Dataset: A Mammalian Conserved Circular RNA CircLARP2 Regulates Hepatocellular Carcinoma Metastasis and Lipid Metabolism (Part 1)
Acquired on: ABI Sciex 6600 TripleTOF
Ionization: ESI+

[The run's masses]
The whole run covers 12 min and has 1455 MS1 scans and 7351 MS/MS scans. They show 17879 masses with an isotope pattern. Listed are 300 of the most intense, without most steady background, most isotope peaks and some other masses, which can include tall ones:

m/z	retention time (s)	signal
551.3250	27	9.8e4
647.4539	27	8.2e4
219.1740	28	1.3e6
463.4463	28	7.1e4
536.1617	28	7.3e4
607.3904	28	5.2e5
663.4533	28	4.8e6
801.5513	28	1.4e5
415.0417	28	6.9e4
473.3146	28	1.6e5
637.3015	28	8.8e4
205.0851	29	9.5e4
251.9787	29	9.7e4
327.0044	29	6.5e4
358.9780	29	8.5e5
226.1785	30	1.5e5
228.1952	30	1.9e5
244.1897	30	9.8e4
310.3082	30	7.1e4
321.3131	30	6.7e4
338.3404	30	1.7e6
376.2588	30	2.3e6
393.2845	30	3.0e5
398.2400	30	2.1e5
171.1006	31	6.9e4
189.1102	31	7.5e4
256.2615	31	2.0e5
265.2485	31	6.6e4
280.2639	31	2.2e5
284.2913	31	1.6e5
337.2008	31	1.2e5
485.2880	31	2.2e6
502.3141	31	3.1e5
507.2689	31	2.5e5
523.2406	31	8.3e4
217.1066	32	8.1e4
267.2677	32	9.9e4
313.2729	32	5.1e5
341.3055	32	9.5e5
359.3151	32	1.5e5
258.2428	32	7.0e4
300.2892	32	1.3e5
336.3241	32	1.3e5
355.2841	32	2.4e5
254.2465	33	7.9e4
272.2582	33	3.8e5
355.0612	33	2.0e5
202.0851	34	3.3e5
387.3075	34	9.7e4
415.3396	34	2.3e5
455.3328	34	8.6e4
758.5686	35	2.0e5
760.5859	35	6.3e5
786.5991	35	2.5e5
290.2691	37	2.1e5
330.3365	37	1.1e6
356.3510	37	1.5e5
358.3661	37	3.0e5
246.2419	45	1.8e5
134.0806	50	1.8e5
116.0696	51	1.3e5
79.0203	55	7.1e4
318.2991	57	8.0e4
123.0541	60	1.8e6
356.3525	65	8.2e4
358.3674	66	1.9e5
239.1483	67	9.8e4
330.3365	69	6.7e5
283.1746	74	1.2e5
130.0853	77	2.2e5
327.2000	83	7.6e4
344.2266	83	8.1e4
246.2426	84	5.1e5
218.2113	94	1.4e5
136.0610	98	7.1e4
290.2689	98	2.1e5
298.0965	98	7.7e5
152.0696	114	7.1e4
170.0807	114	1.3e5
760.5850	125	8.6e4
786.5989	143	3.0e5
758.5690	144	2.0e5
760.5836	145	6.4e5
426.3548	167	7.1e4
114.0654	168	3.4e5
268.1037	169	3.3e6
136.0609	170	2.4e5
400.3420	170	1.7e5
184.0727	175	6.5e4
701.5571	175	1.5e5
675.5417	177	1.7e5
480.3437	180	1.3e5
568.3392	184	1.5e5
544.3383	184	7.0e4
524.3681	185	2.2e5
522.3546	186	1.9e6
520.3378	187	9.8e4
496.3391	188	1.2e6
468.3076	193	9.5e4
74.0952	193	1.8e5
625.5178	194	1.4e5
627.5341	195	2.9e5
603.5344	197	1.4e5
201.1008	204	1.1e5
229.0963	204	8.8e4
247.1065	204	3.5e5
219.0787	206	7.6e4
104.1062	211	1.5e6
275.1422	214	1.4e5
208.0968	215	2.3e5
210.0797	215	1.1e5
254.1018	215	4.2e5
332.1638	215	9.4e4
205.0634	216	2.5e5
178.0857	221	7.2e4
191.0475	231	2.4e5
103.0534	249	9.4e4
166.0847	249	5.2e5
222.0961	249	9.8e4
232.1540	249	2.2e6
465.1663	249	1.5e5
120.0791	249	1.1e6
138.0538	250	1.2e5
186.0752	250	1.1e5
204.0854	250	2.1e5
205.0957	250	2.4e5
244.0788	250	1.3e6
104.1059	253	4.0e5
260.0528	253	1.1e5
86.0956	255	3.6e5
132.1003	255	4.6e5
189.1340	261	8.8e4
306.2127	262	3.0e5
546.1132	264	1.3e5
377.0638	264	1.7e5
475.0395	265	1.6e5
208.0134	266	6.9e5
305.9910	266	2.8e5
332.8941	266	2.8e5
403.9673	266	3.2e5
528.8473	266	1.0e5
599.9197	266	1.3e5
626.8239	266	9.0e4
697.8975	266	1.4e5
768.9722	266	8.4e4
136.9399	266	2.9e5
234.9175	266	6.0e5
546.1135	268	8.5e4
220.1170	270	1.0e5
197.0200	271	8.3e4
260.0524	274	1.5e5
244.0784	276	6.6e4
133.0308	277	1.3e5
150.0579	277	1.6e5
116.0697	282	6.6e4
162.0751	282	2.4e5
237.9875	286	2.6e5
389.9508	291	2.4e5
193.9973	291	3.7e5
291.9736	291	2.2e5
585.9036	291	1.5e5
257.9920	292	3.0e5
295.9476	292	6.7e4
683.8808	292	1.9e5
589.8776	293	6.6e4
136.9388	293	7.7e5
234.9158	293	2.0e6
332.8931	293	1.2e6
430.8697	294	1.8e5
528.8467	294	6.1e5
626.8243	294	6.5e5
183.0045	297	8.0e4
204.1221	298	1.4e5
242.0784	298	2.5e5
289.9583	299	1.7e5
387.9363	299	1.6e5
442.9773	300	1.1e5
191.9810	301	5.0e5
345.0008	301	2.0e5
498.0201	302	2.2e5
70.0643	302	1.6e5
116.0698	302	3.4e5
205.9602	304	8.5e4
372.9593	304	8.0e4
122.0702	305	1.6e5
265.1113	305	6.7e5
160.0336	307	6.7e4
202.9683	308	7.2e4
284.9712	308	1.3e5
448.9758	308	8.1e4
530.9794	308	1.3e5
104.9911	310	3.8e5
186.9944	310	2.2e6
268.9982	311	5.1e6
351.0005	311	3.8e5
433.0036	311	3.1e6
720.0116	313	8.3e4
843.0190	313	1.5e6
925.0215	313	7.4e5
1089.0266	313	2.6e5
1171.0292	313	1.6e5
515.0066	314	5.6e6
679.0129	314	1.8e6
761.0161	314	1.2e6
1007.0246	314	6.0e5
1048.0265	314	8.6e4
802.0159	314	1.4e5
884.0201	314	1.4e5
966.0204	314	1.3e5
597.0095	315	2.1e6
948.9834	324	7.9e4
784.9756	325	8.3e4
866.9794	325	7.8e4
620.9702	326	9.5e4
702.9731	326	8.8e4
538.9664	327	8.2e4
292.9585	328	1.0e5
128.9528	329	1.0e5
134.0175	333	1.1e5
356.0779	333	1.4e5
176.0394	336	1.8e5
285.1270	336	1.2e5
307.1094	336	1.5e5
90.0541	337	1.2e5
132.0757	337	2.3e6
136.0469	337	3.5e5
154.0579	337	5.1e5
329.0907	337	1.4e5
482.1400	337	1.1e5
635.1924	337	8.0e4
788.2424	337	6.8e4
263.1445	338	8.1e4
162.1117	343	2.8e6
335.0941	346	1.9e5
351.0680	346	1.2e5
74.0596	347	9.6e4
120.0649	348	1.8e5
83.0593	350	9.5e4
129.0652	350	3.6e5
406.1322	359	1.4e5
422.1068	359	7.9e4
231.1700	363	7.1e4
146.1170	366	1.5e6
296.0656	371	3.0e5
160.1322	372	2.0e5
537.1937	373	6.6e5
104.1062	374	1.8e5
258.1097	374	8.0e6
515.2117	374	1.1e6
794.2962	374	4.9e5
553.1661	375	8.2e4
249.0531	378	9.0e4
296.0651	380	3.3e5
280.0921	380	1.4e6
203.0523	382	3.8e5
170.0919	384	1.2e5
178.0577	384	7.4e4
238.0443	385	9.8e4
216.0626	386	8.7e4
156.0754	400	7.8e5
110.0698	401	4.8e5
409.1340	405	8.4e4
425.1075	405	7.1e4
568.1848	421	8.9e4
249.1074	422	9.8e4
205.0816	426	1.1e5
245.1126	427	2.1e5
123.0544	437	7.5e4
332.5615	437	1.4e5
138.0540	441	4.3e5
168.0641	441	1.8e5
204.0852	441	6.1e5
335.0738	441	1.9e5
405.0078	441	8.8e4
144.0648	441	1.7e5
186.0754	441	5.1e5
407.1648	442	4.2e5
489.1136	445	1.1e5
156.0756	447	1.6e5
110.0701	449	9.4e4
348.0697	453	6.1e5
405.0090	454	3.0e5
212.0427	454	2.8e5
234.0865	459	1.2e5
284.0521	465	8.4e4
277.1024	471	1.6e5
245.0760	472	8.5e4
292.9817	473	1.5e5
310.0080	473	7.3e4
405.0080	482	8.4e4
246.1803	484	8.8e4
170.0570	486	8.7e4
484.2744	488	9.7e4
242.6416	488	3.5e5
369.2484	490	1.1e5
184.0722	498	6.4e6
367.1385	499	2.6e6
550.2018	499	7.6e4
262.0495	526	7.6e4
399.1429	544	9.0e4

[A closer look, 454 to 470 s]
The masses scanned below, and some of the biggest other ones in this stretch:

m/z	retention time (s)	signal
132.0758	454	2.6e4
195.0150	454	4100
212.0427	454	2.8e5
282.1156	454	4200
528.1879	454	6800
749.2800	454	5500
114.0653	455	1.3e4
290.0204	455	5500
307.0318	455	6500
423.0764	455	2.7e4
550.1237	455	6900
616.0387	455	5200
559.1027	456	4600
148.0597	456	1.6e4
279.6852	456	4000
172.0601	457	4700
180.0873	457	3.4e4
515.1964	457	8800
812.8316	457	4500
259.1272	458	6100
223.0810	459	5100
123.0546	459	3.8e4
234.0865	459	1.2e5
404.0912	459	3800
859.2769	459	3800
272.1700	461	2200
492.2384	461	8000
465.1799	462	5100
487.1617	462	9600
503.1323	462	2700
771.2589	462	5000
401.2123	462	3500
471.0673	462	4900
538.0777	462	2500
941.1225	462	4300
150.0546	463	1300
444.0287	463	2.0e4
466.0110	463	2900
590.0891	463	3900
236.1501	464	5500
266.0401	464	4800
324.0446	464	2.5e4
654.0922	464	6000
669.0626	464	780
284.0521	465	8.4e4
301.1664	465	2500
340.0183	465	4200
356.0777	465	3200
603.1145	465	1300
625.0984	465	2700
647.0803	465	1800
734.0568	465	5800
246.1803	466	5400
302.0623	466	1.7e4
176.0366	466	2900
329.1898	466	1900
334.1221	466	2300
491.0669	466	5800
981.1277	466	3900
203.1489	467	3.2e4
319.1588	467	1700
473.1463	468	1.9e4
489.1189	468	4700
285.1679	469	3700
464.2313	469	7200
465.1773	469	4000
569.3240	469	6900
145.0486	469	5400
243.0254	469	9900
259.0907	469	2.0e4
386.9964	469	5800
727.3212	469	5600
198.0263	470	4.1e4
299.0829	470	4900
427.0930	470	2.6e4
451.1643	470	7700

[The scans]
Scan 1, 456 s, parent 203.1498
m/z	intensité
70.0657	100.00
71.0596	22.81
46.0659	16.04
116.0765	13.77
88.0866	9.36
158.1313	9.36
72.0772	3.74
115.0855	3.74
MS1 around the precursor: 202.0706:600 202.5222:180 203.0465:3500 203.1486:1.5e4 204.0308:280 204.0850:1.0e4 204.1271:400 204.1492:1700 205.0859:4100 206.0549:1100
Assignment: Composition C8H19N4O2+; not identified further. Likely class: Carboxylic acids and derivatives.
Peak formulas, by exact mass: m/z 46.0659 C2H8N+; m/z 70.0657 C4H8N+; m/z 71.0596 C3H7N2+; m/z 88.0866 C3H10N3+

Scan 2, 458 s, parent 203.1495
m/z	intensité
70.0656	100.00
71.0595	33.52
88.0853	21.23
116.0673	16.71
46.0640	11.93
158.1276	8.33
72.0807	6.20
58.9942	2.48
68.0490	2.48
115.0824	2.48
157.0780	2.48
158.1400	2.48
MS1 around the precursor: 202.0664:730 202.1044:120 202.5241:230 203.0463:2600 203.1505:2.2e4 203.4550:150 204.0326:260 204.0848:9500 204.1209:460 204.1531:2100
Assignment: Composition C8H19N4O2+; not identified further.
Peak formulas, by exact mass: m/z 46.0640 C2H8N+; m/z 70.0656 C4H8N+; m/z 71.0595 C3H7N2+; m/z 72.0807 C4H10N+; m/z 88.0853 C3H10N3+; m/z 158.1276 C7H16N3O+

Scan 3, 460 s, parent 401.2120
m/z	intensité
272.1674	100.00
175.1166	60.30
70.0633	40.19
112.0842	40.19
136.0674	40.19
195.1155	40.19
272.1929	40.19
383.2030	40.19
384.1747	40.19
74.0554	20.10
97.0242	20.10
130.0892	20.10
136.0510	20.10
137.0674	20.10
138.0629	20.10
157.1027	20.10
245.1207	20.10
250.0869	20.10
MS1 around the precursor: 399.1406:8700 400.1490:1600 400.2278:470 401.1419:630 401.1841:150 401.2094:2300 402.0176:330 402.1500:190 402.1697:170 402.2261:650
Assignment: Losses from the precursor: H2O to 383.2030, C5H7NO3 to 272.1674.

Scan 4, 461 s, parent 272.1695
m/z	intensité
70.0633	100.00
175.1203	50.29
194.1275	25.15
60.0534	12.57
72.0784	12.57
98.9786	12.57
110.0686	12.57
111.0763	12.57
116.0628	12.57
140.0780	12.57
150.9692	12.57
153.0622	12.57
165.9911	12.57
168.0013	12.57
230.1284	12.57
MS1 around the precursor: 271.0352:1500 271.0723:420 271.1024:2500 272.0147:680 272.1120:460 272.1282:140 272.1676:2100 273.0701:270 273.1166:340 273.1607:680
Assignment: Composition C11H22N5O3+; not identified further. A better scan would help confirm this.

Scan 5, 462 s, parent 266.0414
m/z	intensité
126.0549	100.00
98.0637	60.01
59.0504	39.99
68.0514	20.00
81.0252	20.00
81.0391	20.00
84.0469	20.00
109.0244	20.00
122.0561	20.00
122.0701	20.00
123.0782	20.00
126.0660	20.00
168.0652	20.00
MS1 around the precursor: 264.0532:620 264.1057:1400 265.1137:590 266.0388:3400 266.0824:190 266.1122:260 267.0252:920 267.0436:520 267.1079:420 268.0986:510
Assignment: Best ion formula, uncertain: C8H13NO7P+.
Peak formulas, by exact mass: m/z 59.0504 C3H7O+; m/z 126.0549 C6H8NO2+; m/z 168.0652 C8H10NO3+

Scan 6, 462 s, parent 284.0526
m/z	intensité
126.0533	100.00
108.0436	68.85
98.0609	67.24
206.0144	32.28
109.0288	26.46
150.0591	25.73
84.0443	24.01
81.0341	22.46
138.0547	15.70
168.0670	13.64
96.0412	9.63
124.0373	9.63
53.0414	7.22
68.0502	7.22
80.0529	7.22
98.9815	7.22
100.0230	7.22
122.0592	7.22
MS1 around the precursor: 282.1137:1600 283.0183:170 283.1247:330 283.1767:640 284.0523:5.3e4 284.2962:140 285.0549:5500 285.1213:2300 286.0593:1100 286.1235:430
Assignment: Likely N-Acetyl-D-Glucosamine 6-Phosphate, CC(=O)NC1C(O)OC(COP(=O)(O)O)C(O)C1O (C8H16NO9P, [M+H-H2O]+).
Peak formulas, by exact mass: m/z 68.0502 C4H6N+; m/z 81.0341 C5H5O+; m/z 84.0443 C4H6NO+; m/z 98.0609 C5H8NO+; m/z 108.0436 C6H6NO+; m/z 109.0288 C6H5O2+; m/z 122.0592 C7H8NO+; m/z 126.0533 C6H8NO2+; m/z 138.0547 C7H8NO2+
Chance of each structure for C8H16NO9P [M+H-H2O]+: 0.72 N-Acetyl-D-Glucosamine 6-Phosphate, CC(=O)NC1C(O)OC(COP(=O)(O)O)C(O)C1O; 0.28 not listed

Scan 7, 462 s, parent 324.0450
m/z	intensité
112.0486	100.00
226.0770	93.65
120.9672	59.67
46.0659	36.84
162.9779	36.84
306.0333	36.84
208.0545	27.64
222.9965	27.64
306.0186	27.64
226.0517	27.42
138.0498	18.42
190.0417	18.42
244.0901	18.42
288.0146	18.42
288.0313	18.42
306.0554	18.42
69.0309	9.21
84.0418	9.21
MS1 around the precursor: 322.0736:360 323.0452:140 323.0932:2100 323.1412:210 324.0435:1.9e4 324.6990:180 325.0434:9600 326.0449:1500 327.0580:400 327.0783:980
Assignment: Best ion formula, uncertain: C8H16NNaO9P+.
Peak formulas, by exact mass: m/z 46.0659 C2H8N+; m/z 69.0309 C2H6NaO+; m/z 84.0418 C2H7NNaO+; m/z 120.9672 C2H2O4P+; m/z 162.9779 C4H4O5P+; m/z 222.9965 C4H9NaO7P+; m/z 306.0333 C8H14NNaO8P+

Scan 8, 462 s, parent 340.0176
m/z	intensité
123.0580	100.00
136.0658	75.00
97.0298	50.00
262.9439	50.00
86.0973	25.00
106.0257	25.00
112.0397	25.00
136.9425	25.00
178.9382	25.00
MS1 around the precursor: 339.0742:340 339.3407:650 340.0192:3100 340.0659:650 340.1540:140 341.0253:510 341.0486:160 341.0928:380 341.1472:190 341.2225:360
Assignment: Appears at about the same time as scan 7, and the two masses fit one molecule, C8H16NO9P, as [M+Na]+ there and [M+K]+ here. From this scan alone: By mass alone: 112.0397 C5H6NO2+, 86.0973 C5H12N+. Commonly read as 86.0973 (leucine or isoleucine immonium), though other structures fit.

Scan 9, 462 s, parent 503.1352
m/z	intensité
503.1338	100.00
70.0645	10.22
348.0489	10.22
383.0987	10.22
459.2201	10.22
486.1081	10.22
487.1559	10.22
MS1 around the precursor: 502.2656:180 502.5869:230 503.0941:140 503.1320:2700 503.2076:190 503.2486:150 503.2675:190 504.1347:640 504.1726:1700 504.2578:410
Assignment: Best ion formula, uncertain: C17H28KN4O11+. This ion alone may not settle the call.
Peak formulas, by exact mass: m/z 70.0645 C4H8N+; m/z 348.0489 C14H15KNO7+; m/z 383.0987 C13H20KN4O7+; m/z 486.1081 C17H25KN3O11+; m/z 503.1338 C17H28KN4O11+ precursor

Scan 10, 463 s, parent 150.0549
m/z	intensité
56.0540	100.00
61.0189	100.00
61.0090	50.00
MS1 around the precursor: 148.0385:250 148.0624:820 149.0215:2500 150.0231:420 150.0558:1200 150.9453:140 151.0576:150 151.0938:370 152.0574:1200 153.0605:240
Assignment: Best ion formula, uncertain: C8H8NO2+. This ion alone may not settle the call. Some main peaks are unassigned, so the spectrum may be mixed.

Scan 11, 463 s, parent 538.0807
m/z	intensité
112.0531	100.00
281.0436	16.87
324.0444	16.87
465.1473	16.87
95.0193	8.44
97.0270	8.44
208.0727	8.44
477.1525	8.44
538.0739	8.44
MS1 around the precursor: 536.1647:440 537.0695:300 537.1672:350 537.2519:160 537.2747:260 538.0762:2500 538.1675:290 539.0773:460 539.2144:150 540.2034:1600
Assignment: Formula candidates: C30H15F3N3O2S+, score 0.16.

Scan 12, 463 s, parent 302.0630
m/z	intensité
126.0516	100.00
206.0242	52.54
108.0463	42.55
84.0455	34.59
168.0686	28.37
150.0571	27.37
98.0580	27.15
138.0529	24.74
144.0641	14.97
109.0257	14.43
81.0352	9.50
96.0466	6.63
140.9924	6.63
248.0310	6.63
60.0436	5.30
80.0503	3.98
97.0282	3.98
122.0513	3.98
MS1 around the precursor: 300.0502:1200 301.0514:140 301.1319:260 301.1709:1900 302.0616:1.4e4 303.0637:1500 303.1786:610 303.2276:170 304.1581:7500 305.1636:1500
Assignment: Appears at about the same time as scan 7, and the two masses fit one molecule, C8H16NO9P, as [M+Na]+ there and [M+H]+ here. The ion is then C8H17NO9P+.

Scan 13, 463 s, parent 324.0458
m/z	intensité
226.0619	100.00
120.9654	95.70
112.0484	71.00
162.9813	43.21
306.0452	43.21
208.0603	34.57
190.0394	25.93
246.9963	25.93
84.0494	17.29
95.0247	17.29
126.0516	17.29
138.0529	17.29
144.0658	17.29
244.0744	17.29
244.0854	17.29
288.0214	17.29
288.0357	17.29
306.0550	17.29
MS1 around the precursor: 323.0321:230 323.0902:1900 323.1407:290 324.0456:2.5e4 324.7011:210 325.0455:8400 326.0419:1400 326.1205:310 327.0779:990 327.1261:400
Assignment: Best ion formula, uncertain: C8H16NNaO9P+. A better scan would help confirm this.

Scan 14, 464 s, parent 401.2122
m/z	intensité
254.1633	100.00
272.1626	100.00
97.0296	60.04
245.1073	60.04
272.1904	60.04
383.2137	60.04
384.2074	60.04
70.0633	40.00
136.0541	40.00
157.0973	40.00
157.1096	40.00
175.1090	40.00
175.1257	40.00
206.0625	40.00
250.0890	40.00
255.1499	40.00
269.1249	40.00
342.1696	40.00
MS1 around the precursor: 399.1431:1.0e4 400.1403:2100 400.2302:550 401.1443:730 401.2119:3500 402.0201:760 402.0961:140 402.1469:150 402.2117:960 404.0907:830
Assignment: By mass alone: 97.0296 C5H5O2+.

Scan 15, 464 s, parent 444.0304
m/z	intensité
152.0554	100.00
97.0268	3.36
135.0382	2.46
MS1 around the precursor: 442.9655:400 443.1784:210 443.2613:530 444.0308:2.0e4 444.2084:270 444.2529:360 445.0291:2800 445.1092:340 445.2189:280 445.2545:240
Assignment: Best ion formula, uncertain: C10H16N5O11P2+.
Chance of each structure for C10H15N5O11P2 [M+H]+: 0.21 Guanosine diphosphate, Nc1nc(=O)c2ncn(C3OC(COP(=O)(O)OP(=O)(O)O)C(O)C3O)c2[nH]1; 0.79 not listed

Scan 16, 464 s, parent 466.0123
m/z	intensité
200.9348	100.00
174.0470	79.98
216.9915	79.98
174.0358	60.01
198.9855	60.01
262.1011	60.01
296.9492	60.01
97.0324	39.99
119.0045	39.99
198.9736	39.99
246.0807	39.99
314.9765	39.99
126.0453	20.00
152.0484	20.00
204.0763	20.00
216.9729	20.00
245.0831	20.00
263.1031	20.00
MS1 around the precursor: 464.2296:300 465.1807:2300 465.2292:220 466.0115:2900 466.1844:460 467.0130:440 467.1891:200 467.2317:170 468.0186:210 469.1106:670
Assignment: [M+Na]+ of C10H15N5O11P2; a weak lead is Guanosine diphosphate, Nc1nc(=O)c2ncn(C3OC(COP(=O)(O)OP(=O)(O)O)C(O)C3O)c2[nH]1 or something close to it.
Peak formulas, by exact mass: m/z 198.9736 C2H4N2O7P+
Chance of each structure for C10H15N5O11P2 [M+Na]+: 0.23 Guanosine diphosphate, Nc1nc(=O)c2ncn(C3OC(COP(=O)(O)OP(=O)(O)O)C(O)C3O)c2[nH]1; 0.77 not listed

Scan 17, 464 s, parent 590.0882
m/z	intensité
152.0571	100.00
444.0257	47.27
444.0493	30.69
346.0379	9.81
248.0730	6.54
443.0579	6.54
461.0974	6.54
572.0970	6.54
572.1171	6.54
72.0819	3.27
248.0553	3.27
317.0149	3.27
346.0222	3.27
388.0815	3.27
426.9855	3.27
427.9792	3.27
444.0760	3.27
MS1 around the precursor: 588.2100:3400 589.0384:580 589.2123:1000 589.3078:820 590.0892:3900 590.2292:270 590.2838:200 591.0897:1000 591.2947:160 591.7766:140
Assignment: [M+H]+ of C16H25N5O15P2; a weak lead is GDP-L-fucose, CC1OC(OP(=O)(O)OP(=O)(O)OCC2OC(n3cnc4c(=O)[nH]c(N)nc43)C(O)C2O)C(O)C(O)C1O or something close to it.

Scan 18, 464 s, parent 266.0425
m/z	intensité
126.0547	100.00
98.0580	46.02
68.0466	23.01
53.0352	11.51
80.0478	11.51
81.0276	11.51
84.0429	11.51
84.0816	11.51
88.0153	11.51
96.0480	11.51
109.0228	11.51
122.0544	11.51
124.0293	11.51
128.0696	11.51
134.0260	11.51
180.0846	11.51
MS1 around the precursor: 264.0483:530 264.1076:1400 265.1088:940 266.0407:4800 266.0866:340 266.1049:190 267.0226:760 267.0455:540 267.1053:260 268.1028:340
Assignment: Best ion formula, uncertain: C8H13NO7P+. A better scan would help confirm this.

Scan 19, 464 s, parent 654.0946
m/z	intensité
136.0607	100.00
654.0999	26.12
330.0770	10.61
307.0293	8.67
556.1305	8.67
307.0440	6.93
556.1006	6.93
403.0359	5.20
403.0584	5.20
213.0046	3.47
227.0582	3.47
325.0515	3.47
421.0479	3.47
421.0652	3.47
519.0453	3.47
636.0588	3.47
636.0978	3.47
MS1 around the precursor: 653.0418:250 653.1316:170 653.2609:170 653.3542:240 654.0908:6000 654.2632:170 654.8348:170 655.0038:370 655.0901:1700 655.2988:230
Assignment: C19H26N7O15P2+; most likely C19H25N7O15P2 as [M+H]+. No structure assigned.
Chance of each structure for C19H25N7O15P2 [M+H]+: 0.39 Nc1ncnc2c1ncn2C1OC(CO)C(OP(=O)(O)OCC2OC(n3ccc(=O)[nH]c3=O)C(O)C2OP(=O)(O)O)C1O; 0.04 Nc1ncnc2c1ncn2C1OC(COP(=O)(OCC2OC(n3ccc(=O)[nH]c3=O)C(O)C2O)OP(=O)(O)O)C(O)C1O; 0.57 not listed

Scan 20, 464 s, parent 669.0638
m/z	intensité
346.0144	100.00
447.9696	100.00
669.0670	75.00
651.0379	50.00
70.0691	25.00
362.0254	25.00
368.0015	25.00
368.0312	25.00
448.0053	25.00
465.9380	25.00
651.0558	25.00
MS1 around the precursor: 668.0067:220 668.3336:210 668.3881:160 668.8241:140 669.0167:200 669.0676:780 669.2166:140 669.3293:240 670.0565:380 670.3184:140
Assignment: Unassigned. The spectrum may be mixed.

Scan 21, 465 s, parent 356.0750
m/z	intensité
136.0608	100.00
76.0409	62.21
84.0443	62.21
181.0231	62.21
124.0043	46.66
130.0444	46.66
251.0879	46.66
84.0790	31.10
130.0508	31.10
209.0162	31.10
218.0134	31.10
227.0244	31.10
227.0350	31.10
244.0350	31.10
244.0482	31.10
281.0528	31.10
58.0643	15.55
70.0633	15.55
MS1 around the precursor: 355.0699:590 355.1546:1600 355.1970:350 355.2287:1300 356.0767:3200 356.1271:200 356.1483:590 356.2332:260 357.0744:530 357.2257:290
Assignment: Best ion formula, uncertain: C10H18N3O9S+.
Peak formulas, by exact mass: m/z 58.0643 C3H8N+; m/z 84.0443 C4H6NO+; m/z 130.0508 C5H8NO3+; m/z 136.0608 C4H10NO4+; m/z 181.0231 C7H5N2O4+; m/z 244.0482 C6H14NO7S+; m/z 251.0879 C8H15N2O7+
Chance of each structure for C10H17N3O9S [M+H]+: 0.38 Glutathionesulfonic acid, NC(CCC(=O)NC(CS(=O)(=O)O)C(=O)NCC(=O)O)C(=O)O; 0.62 not listed

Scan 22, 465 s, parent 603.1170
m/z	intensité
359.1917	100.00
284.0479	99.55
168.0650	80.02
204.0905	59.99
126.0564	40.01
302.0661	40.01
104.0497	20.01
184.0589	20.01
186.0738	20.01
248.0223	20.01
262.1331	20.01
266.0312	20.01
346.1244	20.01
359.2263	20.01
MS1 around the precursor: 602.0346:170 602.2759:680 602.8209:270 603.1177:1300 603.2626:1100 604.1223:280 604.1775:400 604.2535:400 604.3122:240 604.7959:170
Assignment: Comes out with scan 6, and together they fit one molecule, C8H16NO9P, as [M+H-H2O]+ there and [2M+H]+ here. That would make the ion C16H33N2O18P2+.
Peak formulas, by exact mass: m/z 104.0497 C7H6N+; m/z 168.0650 C8H10NO3+; m/z 184.0589 C8H10NO4+; m/z 204.0905 C5H20NO3P2+; m/z 284.0479 C15H11NO3P+; m/z 302.0661 C15H12NO6+; m/z 346.1244 C11H25NO9P+

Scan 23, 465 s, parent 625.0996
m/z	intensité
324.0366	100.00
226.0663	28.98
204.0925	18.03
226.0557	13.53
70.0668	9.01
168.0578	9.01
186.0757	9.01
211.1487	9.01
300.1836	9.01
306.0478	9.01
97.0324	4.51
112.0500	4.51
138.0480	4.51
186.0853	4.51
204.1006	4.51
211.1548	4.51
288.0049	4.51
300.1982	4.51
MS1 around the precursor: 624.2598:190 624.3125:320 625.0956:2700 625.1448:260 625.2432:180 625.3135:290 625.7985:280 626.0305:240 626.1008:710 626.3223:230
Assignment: Comes out with scan 6, and together they fit one molecule, C8H16NO9P, as [M+H-H2O]+ there and [2M+Na]+ here. Tentatively N-Acetyl-D-Glucosamine 6-Phosphate, CC(=O)NC1C(O)OC(COP(=O)(O)O)C(O)C1O (C8H16NO9P, [2M+Na]+). This ion alone may not settle the call.
Peak formulas, by exact mass: m/z 186.0757 C8H12NO4+

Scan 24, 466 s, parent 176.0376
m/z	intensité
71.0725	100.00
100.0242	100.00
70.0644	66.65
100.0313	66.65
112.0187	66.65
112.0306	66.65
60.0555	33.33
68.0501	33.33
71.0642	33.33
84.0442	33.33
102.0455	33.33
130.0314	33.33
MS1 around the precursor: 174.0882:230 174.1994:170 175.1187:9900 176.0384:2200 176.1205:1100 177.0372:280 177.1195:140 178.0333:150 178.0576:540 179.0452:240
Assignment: Best ion formula, uncertain: C6H10NO3S+. The call may need more than this one scan.

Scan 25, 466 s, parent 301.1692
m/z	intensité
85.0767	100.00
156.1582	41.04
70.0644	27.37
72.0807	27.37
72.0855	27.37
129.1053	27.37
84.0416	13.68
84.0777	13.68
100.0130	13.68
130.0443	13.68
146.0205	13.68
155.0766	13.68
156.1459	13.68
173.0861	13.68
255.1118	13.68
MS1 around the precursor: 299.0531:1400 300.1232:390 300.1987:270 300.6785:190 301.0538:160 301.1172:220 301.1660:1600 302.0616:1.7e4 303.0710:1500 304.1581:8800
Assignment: By mass alone: 85.0767 C4H9N2+, 72.0807 C4H10N+, 70.0644 C4H8N+. Commonly read as 70.0644 (proline immonium), though other structures fit.

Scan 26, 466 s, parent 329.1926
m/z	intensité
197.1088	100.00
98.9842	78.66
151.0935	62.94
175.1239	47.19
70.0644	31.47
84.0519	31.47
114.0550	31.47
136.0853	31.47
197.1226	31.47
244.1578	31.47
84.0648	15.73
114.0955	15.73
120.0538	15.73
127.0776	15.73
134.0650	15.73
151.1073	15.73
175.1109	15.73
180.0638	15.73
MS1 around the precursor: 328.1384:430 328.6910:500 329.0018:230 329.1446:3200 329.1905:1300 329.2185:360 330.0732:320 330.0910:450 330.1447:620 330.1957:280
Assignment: By mass alone: 114.0550 C5H8NO2+, 70.0644 C4H8N+. Commonly read as 70.0644 (proline immonium), though other structures fit. The spectrum may be mixed.

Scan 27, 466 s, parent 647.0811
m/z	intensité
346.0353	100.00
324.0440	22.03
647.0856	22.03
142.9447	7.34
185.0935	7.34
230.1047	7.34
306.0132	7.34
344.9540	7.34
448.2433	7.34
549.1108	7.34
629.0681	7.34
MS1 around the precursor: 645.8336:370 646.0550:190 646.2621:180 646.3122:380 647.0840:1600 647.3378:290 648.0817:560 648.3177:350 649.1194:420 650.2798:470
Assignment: No confident match or formula.

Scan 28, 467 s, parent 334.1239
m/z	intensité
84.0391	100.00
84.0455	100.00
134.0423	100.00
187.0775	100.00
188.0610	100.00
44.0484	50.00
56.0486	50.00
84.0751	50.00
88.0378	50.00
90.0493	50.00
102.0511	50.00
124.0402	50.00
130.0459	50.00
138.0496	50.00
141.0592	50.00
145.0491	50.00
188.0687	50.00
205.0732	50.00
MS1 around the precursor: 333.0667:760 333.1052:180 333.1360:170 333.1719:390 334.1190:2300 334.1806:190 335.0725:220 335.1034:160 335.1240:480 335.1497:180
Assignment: Best ion formula, uncertain: C12H20N3O8+. A better scan would help confirm this.

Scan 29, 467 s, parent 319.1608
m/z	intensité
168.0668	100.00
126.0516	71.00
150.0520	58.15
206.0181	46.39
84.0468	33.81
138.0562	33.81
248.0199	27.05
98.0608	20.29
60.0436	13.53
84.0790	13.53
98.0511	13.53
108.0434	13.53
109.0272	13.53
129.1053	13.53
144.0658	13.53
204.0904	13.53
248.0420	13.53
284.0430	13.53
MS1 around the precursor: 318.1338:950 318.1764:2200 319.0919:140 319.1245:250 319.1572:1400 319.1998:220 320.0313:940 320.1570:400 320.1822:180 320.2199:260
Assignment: Best ion formula, uncertain: C12H23N4O6+. The call may need more than this one scan.
Peak formulas, by exact mass: m/z 60.0436 C2H6NO+; m/z 98.0608 C5H8NO+; m/z 108.0434 C6H6NO+; m/z 109.0272 C6H5O2+; m/z 144.0658 C6H10NO3+

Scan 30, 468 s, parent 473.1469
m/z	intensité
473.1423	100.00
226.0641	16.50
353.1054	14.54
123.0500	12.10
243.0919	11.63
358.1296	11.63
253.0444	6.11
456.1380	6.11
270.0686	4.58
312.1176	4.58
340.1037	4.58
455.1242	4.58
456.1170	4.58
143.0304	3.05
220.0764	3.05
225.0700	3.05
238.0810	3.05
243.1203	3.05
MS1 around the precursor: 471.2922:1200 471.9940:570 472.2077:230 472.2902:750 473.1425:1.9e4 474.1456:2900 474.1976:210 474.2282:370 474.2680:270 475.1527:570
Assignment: Losses from the precursor: NH3 to 456.1170, C8H13NO5 to 270.0686.

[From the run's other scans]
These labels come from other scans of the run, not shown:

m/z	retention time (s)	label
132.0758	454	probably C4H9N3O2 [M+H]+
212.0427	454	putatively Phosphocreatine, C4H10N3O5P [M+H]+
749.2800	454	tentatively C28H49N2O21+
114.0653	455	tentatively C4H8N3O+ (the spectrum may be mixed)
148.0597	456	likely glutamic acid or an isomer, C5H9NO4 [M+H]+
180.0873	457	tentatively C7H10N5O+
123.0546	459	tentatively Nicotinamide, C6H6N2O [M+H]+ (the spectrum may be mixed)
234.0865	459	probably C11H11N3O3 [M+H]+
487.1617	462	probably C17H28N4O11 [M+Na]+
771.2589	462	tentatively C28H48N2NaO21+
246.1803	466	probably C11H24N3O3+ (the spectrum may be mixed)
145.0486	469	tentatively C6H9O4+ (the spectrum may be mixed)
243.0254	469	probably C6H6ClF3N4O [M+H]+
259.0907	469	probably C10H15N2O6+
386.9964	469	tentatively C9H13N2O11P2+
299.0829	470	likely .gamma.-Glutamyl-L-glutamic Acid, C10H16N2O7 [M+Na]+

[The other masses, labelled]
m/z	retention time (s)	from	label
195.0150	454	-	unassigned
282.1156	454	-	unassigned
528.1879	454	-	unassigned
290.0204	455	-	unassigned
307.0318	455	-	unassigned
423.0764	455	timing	probably [2M+H]+ of the molecule that gives 212.0427 (putatively Phosphocreatine)
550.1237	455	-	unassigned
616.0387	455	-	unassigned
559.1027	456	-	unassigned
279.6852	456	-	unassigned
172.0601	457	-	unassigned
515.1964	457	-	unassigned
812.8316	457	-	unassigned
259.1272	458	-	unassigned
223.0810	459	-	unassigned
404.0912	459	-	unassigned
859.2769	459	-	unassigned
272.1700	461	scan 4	probably C11H22N5O3+
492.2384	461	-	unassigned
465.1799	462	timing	probably [M+H]+ of the molecule that gives 487.1617 (C17H28N4O11)
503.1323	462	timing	probably [M+K]+ of the molecule that gives 487.1617 (C17H28N4O11)
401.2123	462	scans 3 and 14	unassigned
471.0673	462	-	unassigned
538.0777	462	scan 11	unassigned
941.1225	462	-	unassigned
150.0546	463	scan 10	tentatively C8H8NO2+ (the spectrum may be mixed)
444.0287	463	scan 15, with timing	probably [M+H]+ of the molecule that gives 466.0110 (tentatively Guanosine diphosphate or an isomer)
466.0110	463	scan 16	tentatively Guanosine diphosphate or an isomer, C10H15N5O11P2 [M+Na]+
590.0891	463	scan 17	tentatively GDP-L-fucose or an isomer, C16H25N5O15P2 [M+H]+
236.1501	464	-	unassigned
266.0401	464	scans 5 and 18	tentatively C8H13NO7P+
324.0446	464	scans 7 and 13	tentatively C8H16NNaO9P+, which with 302.0623 and 340.0183 fits [M+Na]+ of C8H16NO9P
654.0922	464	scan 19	probably C19H25N7O15P2 [M+H]+
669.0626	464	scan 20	unassigned
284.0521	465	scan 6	likely N-Acetyl-D-Glucosamine 6-Phosphate, C8H16NO9P [M+H-H2O]+
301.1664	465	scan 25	unassigned
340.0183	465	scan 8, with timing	probably [M+K]+ of the molecule that gives 324.0446 (tentatively C8H16NO9P)
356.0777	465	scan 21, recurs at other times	tentatively C10H18N3O9S+ (perhaps background, or a peak's tail)
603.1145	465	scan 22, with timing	probably [2M+H]+ of the molecule that gives 284.0521 (likely N-Acetyl-D-Glucosamine 6-Phosphate)
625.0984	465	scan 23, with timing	probably [2M+Na]+ of the molecule that gives 284.0521 (likely N-Acetyl-D-Glucosamine 6-Phosphate)
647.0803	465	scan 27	unassigned
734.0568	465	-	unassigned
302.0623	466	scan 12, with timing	probably [M+H]+ of the molecule that gives 324.0446 (tentatively C8H16NO9P)
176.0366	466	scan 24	tentatively C6H10NO3S+
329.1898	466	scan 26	unassigned
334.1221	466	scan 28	tentatively C12H20N3O8+
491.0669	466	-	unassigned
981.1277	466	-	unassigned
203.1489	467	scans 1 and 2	C8H19N4O2+
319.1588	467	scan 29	tentatively C12H23N4O6+
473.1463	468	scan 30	unassigned
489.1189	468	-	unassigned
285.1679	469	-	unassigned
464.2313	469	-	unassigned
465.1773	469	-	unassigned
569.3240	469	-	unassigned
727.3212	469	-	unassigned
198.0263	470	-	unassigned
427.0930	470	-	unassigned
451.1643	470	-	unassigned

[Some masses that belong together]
- At 454 s, 2 masses probably come from one molecule, putatively Phosphocreatine (C4H10N3O5P): 212.0427 [M+H]+ and 423.0764 [2M+H]+.
- At 462 s, 3 masses probably come from one molecule, C17H28N4O11: 487.1617 [M+Na]+, 465.1799 [M+H]+ and 503.1323 [M+K]+.
- At 463 s, 2 masses probably come from one molecule, tentatively Guanosine diphosphate or an isomer (C10H15N5O11P2): 466.0110 [M+Na]+ and 444.0287 [M+H]+.
- At 464 s, 3 masses probably come from one molecule, C8H16NO9P: 324.0446 [M+Na]+, 302.0623 [M+H]+ and 340.0183 [M+K]+.
- At 465 s, 3 masses probably come from one molecule, likely N-Acetyl-D-Glucosamine 6-Phosphate (C8H16NO9P): 284.0521 [M+H-H2O]+, 603.1145 [2M+H]+ and 625.0984 [2M+Na]+.